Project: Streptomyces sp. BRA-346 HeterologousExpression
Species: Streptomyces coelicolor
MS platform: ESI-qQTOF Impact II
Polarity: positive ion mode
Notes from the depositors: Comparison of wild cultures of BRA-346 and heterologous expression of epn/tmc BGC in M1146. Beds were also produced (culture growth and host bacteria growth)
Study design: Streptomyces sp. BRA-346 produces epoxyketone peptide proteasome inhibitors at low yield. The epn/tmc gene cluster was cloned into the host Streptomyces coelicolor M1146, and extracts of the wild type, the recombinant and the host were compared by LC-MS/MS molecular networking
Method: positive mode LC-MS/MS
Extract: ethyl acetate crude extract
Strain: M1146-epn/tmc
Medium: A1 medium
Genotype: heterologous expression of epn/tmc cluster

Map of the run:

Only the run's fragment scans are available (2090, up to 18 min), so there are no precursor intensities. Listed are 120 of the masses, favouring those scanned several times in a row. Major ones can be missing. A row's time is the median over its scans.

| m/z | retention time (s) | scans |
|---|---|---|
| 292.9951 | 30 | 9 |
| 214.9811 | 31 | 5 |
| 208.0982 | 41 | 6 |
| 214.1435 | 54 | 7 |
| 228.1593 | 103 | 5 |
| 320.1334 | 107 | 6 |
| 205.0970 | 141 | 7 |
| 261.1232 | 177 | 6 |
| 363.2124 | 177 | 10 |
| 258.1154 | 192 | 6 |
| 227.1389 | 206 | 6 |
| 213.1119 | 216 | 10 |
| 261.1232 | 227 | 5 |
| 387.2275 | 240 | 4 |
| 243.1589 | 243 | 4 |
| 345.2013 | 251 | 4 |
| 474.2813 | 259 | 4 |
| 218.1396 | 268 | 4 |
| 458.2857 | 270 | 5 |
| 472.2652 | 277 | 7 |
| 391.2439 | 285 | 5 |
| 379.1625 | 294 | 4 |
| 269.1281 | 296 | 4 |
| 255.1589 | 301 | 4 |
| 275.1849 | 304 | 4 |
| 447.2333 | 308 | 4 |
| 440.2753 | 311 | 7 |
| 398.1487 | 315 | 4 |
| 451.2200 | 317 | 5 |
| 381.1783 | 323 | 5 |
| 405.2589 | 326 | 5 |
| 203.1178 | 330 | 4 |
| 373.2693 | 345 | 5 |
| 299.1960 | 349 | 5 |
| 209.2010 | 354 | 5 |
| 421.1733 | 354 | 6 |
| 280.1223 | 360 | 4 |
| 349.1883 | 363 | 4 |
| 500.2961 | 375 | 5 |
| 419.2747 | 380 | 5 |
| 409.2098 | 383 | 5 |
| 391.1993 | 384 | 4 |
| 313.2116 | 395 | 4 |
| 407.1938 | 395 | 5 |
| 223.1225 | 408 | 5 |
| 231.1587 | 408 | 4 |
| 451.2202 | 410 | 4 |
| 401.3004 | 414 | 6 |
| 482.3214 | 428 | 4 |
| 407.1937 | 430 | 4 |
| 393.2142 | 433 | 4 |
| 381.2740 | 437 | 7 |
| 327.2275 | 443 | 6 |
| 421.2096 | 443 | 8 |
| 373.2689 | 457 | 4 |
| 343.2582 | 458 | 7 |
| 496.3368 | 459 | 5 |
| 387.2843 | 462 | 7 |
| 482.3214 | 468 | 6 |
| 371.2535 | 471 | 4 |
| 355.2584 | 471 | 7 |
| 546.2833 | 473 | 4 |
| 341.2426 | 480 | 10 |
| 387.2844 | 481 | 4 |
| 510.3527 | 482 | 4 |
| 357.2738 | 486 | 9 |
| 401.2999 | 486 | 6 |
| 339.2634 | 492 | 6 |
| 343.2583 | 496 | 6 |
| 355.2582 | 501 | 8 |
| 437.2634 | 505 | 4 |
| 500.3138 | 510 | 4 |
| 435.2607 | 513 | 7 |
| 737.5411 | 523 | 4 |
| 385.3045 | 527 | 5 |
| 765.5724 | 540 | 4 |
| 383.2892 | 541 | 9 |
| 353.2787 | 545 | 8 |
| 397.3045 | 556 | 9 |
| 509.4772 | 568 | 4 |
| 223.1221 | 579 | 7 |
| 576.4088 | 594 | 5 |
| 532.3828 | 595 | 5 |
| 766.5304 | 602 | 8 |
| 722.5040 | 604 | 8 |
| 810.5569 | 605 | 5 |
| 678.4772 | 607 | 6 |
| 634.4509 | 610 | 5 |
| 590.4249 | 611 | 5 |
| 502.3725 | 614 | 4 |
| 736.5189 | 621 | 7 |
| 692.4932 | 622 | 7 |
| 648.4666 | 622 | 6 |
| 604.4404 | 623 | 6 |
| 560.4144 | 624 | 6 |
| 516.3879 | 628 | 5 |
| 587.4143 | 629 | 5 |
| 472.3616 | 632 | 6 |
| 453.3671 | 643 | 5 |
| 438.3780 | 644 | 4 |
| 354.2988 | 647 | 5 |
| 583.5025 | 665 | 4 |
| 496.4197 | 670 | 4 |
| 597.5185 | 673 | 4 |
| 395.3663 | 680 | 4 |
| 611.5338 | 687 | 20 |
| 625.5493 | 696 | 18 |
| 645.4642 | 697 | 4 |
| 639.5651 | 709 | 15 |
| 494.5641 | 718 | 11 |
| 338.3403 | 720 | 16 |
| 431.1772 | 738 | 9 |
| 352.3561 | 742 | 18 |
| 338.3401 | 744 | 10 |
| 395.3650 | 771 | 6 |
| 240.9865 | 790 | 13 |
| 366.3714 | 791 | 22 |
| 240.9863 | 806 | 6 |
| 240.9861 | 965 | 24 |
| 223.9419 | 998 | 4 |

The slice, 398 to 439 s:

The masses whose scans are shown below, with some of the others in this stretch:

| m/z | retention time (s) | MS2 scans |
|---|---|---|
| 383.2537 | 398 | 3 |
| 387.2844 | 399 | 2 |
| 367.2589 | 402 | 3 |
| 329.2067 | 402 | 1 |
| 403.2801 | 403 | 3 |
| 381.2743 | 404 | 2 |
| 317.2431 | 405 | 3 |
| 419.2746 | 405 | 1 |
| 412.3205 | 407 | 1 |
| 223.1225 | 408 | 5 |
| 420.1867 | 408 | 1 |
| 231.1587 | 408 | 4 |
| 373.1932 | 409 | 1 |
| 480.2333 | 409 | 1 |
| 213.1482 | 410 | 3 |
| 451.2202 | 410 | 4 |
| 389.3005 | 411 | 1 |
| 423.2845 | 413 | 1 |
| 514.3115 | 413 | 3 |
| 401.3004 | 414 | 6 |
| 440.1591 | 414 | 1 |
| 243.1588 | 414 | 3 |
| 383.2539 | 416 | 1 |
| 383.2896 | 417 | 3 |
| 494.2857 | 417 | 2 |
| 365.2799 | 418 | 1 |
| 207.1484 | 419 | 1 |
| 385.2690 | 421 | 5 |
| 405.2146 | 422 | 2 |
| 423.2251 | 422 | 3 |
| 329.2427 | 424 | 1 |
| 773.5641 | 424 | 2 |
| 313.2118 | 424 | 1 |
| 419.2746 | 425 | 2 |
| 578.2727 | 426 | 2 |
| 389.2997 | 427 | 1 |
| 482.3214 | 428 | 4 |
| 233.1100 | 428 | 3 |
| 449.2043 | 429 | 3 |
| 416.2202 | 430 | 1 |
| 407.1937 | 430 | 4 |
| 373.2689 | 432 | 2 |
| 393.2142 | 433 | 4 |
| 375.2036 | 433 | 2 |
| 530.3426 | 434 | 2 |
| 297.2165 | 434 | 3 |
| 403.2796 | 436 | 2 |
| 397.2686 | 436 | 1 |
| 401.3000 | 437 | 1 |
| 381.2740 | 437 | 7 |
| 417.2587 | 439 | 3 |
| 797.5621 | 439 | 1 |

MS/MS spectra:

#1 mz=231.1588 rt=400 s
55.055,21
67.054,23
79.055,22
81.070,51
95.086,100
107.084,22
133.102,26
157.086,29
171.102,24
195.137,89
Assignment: C12H23O4+; most likely C12H22O4 as [M+H]+. No structure assigned.
Fragment ions:
  55.055 C4H7+ (C8H16O4 lost)
  67.054 C5H7+ (C7H16O4 lost)
  79.055 C6H7+
  81.070 C6H9+ (C6H14O4 lost)
  95.086 C7H11+ (C5H12O4 lost)
  107.084 C8H11+
  133.102 C10H13+
  157.086 C8H13O3+ (C4H10O lost)
  171.102 C9H15O3+ (C3H8O lost)
  195.137 C12H19O2+ (2 H2O lost)

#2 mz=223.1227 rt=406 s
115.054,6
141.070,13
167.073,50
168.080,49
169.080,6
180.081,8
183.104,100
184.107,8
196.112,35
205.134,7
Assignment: C15H15N2+; most likely C15H14N2 as [M+H]+. No structure assigned.
Fragment ions:
  115.054 C9H7+ (C6H8N2 lost)
  141.070 C11H9+ (C4H6N2 lost)
  168.080 C12H10N+ (C3H5N lost)
  180.081 C13H10N+ (C2H5N lost)
  196.112 C14H14N+ (HCN lost)

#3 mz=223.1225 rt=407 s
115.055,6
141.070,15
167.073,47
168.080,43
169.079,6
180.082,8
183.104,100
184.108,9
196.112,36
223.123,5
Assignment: C15H15N2+; most likely C15H14N2 as [M+H]+. No structure assigned.
Fragment ions:
  115.055 C9H7+ (C6H8N2 lost)
  141.070 C11H9+ (C4H6N2 lost)
  168.080 C12H10N+ (C3H5N lost)
  180.082 C13H10N+ (C2H5N lost)
  196.112 C14H14N+ (HCN lost)
  223.123 precursor

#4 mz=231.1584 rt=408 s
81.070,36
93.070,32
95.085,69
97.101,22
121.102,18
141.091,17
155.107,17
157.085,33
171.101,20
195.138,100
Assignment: C12H23O4+; most likely C12H22O4 as [M+H]+. No structure assigned.
Fragment ions:
  81.070 C6H9+ (C6H14O4 lost)
  93.070 C7H9+
  95.085 C7H11+ (C5H12O4 lost)
  97.101 C7H13+ (C5H10O4 lost)
  121.102 C9H13+
  141.091 C8H13O2+ (C4H10O2 lost)
  155.107 C9H15O2+ (C3H8O2 lost)
  157.085 C8H13O3+ (C4H10O lost)
  171.101 C9H15O3+ (C3H8O lost)
  195.138 C12H19O2+ (2 H2O lost)

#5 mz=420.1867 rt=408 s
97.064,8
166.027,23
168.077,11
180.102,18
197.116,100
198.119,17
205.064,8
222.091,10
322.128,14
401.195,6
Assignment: Formula: undetermined. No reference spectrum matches.

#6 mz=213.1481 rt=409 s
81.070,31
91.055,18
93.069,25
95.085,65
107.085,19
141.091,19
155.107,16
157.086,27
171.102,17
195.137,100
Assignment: Appears at about the same time as scan 1, and the two masses fit one molecule, C12H22O4, as [M+H]+ there and [M+H-H2O]+ here. The ion is then C12H21O3+.
Fragment ions:
  81.070 C6H9+ (C6H12O3 lost)
  91.055 C7H7+
  93.069 C7H9+ (C5H12O3 lost)
  95.085 C7H11+ (C5H10O3 lost)
  107.085 C8H11+ (C4H10O3 lost)
  141.091 C8H13O2+ (C4H8O lost)
  155.107 C9H15O2+ (C3H6O lost)
  157.086 C8H13O3+ (C4H8 lost)
  171.102 C9H15O3+ (C3H6 lost)
  195.137 C12H19O2+ (H2O lost)

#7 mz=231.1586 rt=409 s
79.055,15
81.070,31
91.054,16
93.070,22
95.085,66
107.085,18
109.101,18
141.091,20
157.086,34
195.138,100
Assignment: C12H23O4+; most likely C12H22O4 as [M+H]+. No structure assigned.
Fragment ions:
  79.055 C6H7+
  81.070 C6H9+ (C6H14O4 lost)
  91.054 C7H7+
  93.070 C7H9+
  95.085 C7H11+ (C5H12O4 lost)
  107.085 C8H11+
  109.101 C8H13+ (C4H10O4 lost)
  141.091 C8H13O2+ (C4H10O2 lost)
  157.086 C8H13O3+ (C4H10O lost)
  195.138 C12H19O2+ (2 H2O lost)

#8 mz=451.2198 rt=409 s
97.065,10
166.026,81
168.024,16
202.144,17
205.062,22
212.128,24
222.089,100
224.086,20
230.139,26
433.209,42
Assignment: Precursor loses H2O to 433.209. Formula: undetermined. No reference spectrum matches.

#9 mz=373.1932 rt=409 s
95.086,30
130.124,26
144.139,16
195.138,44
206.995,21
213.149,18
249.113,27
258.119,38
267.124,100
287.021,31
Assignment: Fragments with one fitting formula: 130.124 C7H16NO+, 95.086 C7H11+. Formula: undetermined. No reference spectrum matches.

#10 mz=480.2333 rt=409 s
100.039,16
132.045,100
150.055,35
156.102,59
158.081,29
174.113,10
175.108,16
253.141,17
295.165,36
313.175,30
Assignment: Tentative formulas, best first: C23H34N3O8+, score 0.18. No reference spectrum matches.

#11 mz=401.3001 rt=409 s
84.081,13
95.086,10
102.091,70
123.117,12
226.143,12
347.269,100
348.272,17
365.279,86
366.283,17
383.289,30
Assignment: C21H41N2O5+; most likely C21H40N2O5 as [M+H]+. No structure assigned.
Fragment ions:
  84.081 C5H10N+
  95.086 C7H11+
  102.091 C5H12NO+
  123.117 C9H15+
  226.143 C12H20NO3+ (C9H21NO2 lost)
  347.269 C21H35N2O2+ (3 H2O lost)
  365.279 C21H37N2O3+ (2 H2O lost)
  383.289 C21H39N2O4+ (H2O lost)

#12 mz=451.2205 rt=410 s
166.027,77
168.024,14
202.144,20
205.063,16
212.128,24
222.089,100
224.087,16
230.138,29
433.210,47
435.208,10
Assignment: Precursor loses H2O to 433.210. Formula: undetermined. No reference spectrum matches.

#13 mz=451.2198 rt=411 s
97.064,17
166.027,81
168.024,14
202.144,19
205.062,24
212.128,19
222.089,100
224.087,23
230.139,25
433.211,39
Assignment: Precursor loses H2O to 433.211. Formula: undetermined. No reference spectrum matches.

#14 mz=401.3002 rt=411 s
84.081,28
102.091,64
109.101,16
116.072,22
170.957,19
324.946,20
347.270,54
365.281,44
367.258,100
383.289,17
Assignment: Best ion formula, uncertain: C21H41N2O5+.
Fragment ions:
  84.081 C5H10N+
  102.091 C5H12NO+
  109.101 C8H13+
  116.072 C5H10NO2+
  347.270 C21H35N2O2+ (3 H2O lost)
  365.281 C21H37N2O3+ (2 H2O lost)
  367.258 C20H35N2O4+
  383.289 C21H39N2O4+ (H2O lost)

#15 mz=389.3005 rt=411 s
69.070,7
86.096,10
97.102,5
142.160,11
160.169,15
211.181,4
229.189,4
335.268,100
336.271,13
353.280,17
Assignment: C20H41N2O5+; most likely C20H40N2O5 as [M+H]+. No structure assigned. Likely class: Carboxylic acids and derivatives.
Fragment ions:
  69.070 C5H9+
  86.096 C5H12N+
  97.102 C7H13+
  142.160 C9H20N+
  160.169 C9H22NO+
  211.181 C12H23N2O+ (C8H18O4 lost)
  229.189 C12H25N2O2+ (C8H16O3 lost)
  335.268 C20H35N2O2+ (3 H2O lost)
  353.280 C20H37N2O3+ (2 H2O lost)

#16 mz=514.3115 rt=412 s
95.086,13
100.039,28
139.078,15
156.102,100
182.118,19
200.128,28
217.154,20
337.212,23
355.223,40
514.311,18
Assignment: Fragments with one fitting formula: 100.039 C4H6NO2+, 95.086 C7H11+. Formula: undetermined. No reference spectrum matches.

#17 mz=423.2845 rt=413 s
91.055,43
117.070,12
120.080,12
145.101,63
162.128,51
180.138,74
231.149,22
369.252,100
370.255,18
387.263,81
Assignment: Comes out with scan 11, and together they fit one molecule, C21H40N2O5, as [M+H]+ there and [M+Na]+ here. Going by this scan only: Best ion formula, uncertain: C23H39N2O5+.
Candidates for C23H38N2O5 [M+H]+, with the chance of each:
  CC12CCC(O)CC1CC(=NN)C1C2CC(O)C2(C)C(C(O)CCC(=O)O)CCC12 (0.17)
  none of these (0.83)
Fragment ions:
  91.055 C7H7+
  117.070 C9H9+
  120.080 C8H10N+
  145.101 C11H13+
  162.128 C11H16N+
  180.138 C11H18NO+
  231.149 C14H19N2O+ (C9H20O4 lost)
  369.252 C23H33N2O2+ (3 H2O lost)
  387.263 C23H35N2O3+ (2 H2O lost)

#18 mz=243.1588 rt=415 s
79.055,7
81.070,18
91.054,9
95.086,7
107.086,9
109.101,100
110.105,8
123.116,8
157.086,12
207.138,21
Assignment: C13H23O4+; most likely C13H22O4 as [M+H]+. No structure assigned.
Fragment ions:
  79.055 C6H7+ (C7H16O4 lost)
  81.070 C6H9+ (C7H14O4 lost)
  91.054 C7H7+
  95.086 C7H11+ (C6H12O4 lost)
  107.086 C8H11+ (C5H12O4 lost)
  109.101 C8H13+ (C5H10O4 lost)
  123.116 C9H15+ (C4H8O4 lost)
  157.086 C8H13O3+ (C5H10O lost)
  207.138 C13H19O2+ (2 H2O lost)

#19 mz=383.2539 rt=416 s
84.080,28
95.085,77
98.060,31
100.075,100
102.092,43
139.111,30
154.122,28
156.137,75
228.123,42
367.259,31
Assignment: Tentative formulas, best first: C20H35N2O5+, score 0.56. Top candidate: [M+H]+ of C20H34N2O5. If C20H35N2O5+: fragment formulas: 228.123 C11H18NO4+, 156.137 C9H18NO+, 154.122 C9H16NO+, 139.111 C9H15O+, 102.092 C5H12NO+, 100.075 C5H10NO+, 98.060 C5H8NO+, 95.085 C7H11+, 84.080 C5H10N+. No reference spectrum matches.

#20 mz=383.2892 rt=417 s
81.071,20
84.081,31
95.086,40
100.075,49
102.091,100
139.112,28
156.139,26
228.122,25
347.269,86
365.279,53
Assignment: Comes out with scan 11, and together they fit one molecule, C21H40N2O5, as [M+H]+ there and [M+H-H2O]+ here. The ion is then C21H39N2O4+.
Fragment ions:
  81.071 C6H9+
  84.081 C5H10N+
  95.086 C7H11+
  100.075 C5H10NO+
  102.091 C5H12NO+
  139.112 C9H15O+
  156.139 C9H18NO+
  228.122 C11H18NO4+ (C10H21N lost)
  347.269 C21H35N2O2+ (2 H2O lost)
  365.279 C21H37N2O3+ (H2O lost)

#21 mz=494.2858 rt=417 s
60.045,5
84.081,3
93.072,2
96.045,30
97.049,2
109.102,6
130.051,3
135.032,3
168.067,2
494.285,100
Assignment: Fragments with one fitting formula: 109.102 C8H13+, 84.081 C5H10N+, 60.045 C2H6NO+. Formula: undetermined. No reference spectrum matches.

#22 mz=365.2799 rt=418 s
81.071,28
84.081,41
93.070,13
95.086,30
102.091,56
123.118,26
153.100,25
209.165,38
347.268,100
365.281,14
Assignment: Elutes with scan 11, and the two masses fit one molecule, C21H40N2O5, as [M+H]+ there and [M+H-2H2O]+ here. So this ion is probably C21H37N2O3+.
Fragment ions:
  81.071 C6H9+
  84.081 C5H10N+
  93.070 C7H9+
  95.086 C7H11+
  102.091 C5H12NO+
  123.118 C9H15+
  153.100 C8H13N2O+
  209.165 C12H21N2O+ (C9H16O2 lost)
  347.268 C21H35N2O2+ (H2O lost)
  365.281 precursor

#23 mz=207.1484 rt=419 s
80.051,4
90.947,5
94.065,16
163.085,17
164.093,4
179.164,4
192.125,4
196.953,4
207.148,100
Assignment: Best ion formula, uncertain: C12H19N2O+.
Candidates for C12H18N2O [M+H]+, with the chance of each:
  Monarubin A, C=C(CC)c1cnc(CC(C)C)c(=O)[nH]1 (0.29)
  N-[4-(diethylamino)phenyl]acetamide, CCN(CC)c1ccc(NC(C)=O)cc1 (0.10)
  none of these (0.61)
Fragment ions:
  80.051 C5H6N+ (C7H13NO lost)
  94.065 C6H8N+ (C6H11NO lost)
  163.085 C9H11N2O+ (C3H8 lost)
  207.148 precursor

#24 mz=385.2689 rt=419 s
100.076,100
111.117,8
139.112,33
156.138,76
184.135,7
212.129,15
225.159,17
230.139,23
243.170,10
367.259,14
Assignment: Ion formula C20H37N2O5+; adduct and structure open.
Fragment ions:
  100.076 C5H10NO+
  111.117 C8H15+
  139.112 C9H15O+
  156.138 C9H18NO+
  184.135 C10H18NO2+
  212.129 C11H18NO3+ (C9H19NO2 lost)
  225.159 C12H21N2O2+ (C8H16O3 lost)
  230.139 C11H20NO4+ (C9H17NO lost)
  243.170 C12H23N2O3+ (C8H14O2 lost)
  367.259 C20H35N2O4+ (H2O lost)

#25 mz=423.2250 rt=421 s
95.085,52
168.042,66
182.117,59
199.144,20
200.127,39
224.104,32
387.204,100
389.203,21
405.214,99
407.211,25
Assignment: Best ion formula, uncertain: C20H36KN2O5+. This ion alone may not settle the call.
Fragment ions:
  95.085 C7H11+
  168.042 C6H11KNO2+
  182.117 C10H16NO2+
  199.144 C10H19N2O2+
  200.127 C10H18NO3+
  224.104 C10H19KNO2+ (C10H17NO3 lost)
  387.204 C20H32KN2O3+ (2 H2O lost)
  405.214 C20H34KN2O4+ (H2O lost)

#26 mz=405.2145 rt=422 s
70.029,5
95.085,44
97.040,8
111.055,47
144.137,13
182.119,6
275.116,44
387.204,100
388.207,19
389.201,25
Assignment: Precursor loses H2O to 387.204. Fragments with one fitting formula: 111.055 C5H7N2O+, 97.040 C4H5N2O+, 70.029 C3H4NO+. Tentative formulas, best first: C25H29N2O3+, score 0.50; C22H30FN2O4+, score 0.17. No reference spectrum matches.

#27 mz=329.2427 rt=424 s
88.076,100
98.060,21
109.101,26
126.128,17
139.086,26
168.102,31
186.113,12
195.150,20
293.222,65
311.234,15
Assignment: Best ion formula, uncertain: C17H33N2O4+.
Fragment ions:
  88.076 C4H10NO+
  98.060 C5H8NO+
  109.101 C8H13+
  126.128 C8H16N+
  139.086 C7H11N2O+ (C10H22O3 lost)
  168.102 C9H14NO2+ (C8H19NO2 lost)
  186.113 C9H16NO3+ (C8H17NO lost)
  195.150 C11H19N2O+ (C6H14O3 lost)
  293.222 C17H29N2O2+ (2 H2O lost)
  311.234 C17H31N2O3+ (H2O lost)

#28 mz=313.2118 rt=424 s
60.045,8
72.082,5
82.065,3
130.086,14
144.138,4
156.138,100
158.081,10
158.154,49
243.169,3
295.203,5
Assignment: C16H29N2O4+; most likely C16H28N2O4 as [M+H]+. No structure assigned.
Fragment ions:
  60.045 C2H6NO+
  72.082 C4H10N+
  130.086 C6H12NO2+ (C10H17NO2 lost)
  156.138 C9H18NO+ (C7H11NO3 lost)
  158.081 C7H12NO3+ (C9H17NO lost)
  158.154 C9H20NO+ (C7H9NO3 lost)
  295.203 C16H27N2O3+ (H2O lost)

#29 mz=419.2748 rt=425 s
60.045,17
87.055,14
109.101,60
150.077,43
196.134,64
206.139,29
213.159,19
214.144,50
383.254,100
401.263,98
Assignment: Best ion formula, uncertain: C20H39N2O7+.
Fragment ions:
  60.045 C2H6NO+
  87.055 C3H7N2O+
  109.101 C8H13+
  150.077 C5H12NO4+
  196.134 C11H18NO2+
  206.139 C9H20NO4+
  213.159 C11H21N2O2+
  214.144 C11H20NO3+
  383.254 C20H35N2O5+ (2 H2O lost)
  401.263 C20H37N2O6+ (H2O lost)

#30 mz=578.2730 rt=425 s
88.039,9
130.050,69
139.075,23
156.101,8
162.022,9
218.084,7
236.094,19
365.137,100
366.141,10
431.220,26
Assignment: Fragments with one fitting formula: 130.050 C5H8NO3+, 88.039 C3H6NO2+. Tentative formulas, best first: C25H44N3O10S+, score 0.12. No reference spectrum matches.

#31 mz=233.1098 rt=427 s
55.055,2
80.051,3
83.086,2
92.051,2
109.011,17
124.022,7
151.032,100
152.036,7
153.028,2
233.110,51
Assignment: [M+H]+, C13H16N2S, c1ccc2sc(NC3CCCCC3)nc2c1, N-Cyclohexyl-1,3-benzothiazol-2-amine [level 2].
Fragment ions:
  55.055 C4H7+ (C9H10N2S lost)
  80.051 C5H6N+ (C8H11NS lost)
  83.086 C6H11+ (*C1CCCCC1)
  92.051 C3H10NS+ (C10H7N lost)
  109.011 C6H5S+ (C7H12N2 lost)
  124.022 C6H6NS+ (C7H11N lost)
  151.032 C7H7N2S+ (*Nc1nc2ccccc2s1)
  233.110 precursor

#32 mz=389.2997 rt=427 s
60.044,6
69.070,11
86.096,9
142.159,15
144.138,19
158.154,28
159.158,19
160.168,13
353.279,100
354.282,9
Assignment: C20H41N2O5+; most likely C20H40N2O5 as [M+H]+. No structure assigned.
Fragment ions:
  60.044 C2H6NO+
  69.070 C5H9+
  86.096 C5H12N+
  142.159 C9H20N+
  144.138 C8H18NO+
  158.154 C9H20NO+
  160.168 C9H22NO+
  353.279 C20H37N2O3+ (2 H2O lost)

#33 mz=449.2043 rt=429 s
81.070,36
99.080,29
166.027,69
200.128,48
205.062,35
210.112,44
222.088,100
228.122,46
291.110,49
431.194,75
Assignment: Precursor loses H2O to 431.194. Fragments with one fitting formula: 81.070 C6H9+. Tentative formulas, best first: C26H29N2O5+, score 0.40. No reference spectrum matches.

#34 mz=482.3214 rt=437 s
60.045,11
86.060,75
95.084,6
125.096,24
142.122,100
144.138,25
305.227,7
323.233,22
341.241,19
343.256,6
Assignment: Fragments with one fitting formula: 86.060 C4H8NO+, 60.045 C2H6NO+. Tentative formulas, best first: C25H44N3O6+, score 0.15. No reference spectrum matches.

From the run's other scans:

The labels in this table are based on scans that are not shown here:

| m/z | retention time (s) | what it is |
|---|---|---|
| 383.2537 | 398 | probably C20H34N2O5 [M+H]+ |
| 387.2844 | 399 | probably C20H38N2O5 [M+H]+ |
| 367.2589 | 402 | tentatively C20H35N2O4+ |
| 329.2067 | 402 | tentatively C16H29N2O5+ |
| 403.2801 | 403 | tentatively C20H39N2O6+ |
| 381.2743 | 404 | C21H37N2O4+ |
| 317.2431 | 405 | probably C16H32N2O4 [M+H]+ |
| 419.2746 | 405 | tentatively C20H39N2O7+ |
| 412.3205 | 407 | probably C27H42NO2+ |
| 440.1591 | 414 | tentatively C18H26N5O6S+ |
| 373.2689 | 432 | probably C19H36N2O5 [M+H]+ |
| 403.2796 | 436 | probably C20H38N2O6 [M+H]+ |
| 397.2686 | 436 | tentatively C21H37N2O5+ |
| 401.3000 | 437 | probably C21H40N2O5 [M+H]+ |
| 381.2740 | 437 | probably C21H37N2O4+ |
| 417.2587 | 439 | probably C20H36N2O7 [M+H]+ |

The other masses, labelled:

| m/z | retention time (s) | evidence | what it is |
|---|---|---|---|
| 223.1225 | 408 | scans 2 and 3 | probably C15H14N2 [M+H]+ |
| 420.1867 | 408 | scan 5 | unknown |
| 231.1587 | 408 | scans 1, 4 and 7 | probably C12H22O4 [M+H]+ |
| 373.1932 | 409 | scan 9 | unknown |
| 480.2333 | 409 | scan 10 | unknown |
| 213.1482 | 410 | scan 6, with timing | probably [M+H-H2O]+ of the molecule that gives 231.1587 (C12H22O4) |
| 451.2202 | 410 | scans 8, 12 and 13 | unknown |
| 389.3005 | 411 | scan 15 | probably C20H40N2O5 [M+H]+ |
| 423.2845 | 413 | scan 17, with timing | tentatively C23H39N2O5+, though it may just be [M+Na]+ of the molecule that gives 401.3004 (C21H40N2O5) |
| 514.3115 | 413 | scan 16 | unknown |
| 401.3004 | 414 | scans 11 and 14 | probably C21H40N2O5 [M+H]+ |
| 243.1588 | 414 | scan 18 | probably C13H22O4 [M+H]+ |
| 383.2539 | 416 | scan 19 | unknown |
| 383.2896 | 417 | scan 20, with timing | probably [M+H-H2O]+ of the molecule that gives 401.3004 (C21H40N2O5) |
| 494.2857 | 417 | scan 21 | unknown |
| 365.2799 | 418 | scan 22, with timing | probably [M+H-2H2O]+ of the molecule that gives 401.3004 (C21H40N2O5) |
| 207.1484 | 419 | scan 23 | tentatively C12H19N2O+ |
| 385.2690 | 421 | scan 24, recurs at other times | C20H37N2O5+ (perhaps background, or a peak's tail) |
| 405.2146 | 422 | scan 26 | unknown |
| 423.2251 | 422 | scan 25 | tentatively C20H36KN2O5+ |
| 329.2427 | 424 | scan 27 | tentatively C17H33N2O4+ |
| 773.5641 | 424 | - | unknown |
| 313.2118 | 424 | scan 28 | probably C16H28N2O4 [M+H]+ |
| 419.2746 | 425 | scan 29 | tentatively C20H39N2O7+ |
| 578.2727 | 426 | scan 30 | unknown |
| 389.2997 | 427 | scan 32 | probably C20H40N2O5 [M+H]+ |
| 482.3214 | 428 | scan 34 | unknown |
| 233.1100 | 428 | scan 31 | putatively N-Cyclohexyl-1,3-benzothiazol-2-amine, C13H16N2S [M+H]+, usually a lab contaminant |
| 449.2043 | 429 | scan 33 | unknown |
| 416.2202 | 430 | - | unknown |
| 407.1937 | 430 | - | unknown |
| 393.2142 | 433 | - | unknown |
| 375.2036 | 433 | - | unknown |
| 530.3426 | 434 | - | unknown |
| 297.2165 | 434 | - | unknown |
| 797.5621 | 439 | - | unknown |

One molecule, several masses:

- At 408 s, 2 masses probably come from one molecule, C12H22O4: 231.1587 [M+H]+ and 213.1482 [M+H-H2O]+.
- At 414 s, 3 masses probably come from one molecule, C21H40N2O5: 401.3004 [M+H]+, 383.2896 [M+H-H2O]+ and 365.2799 [M+H-2H2O]+.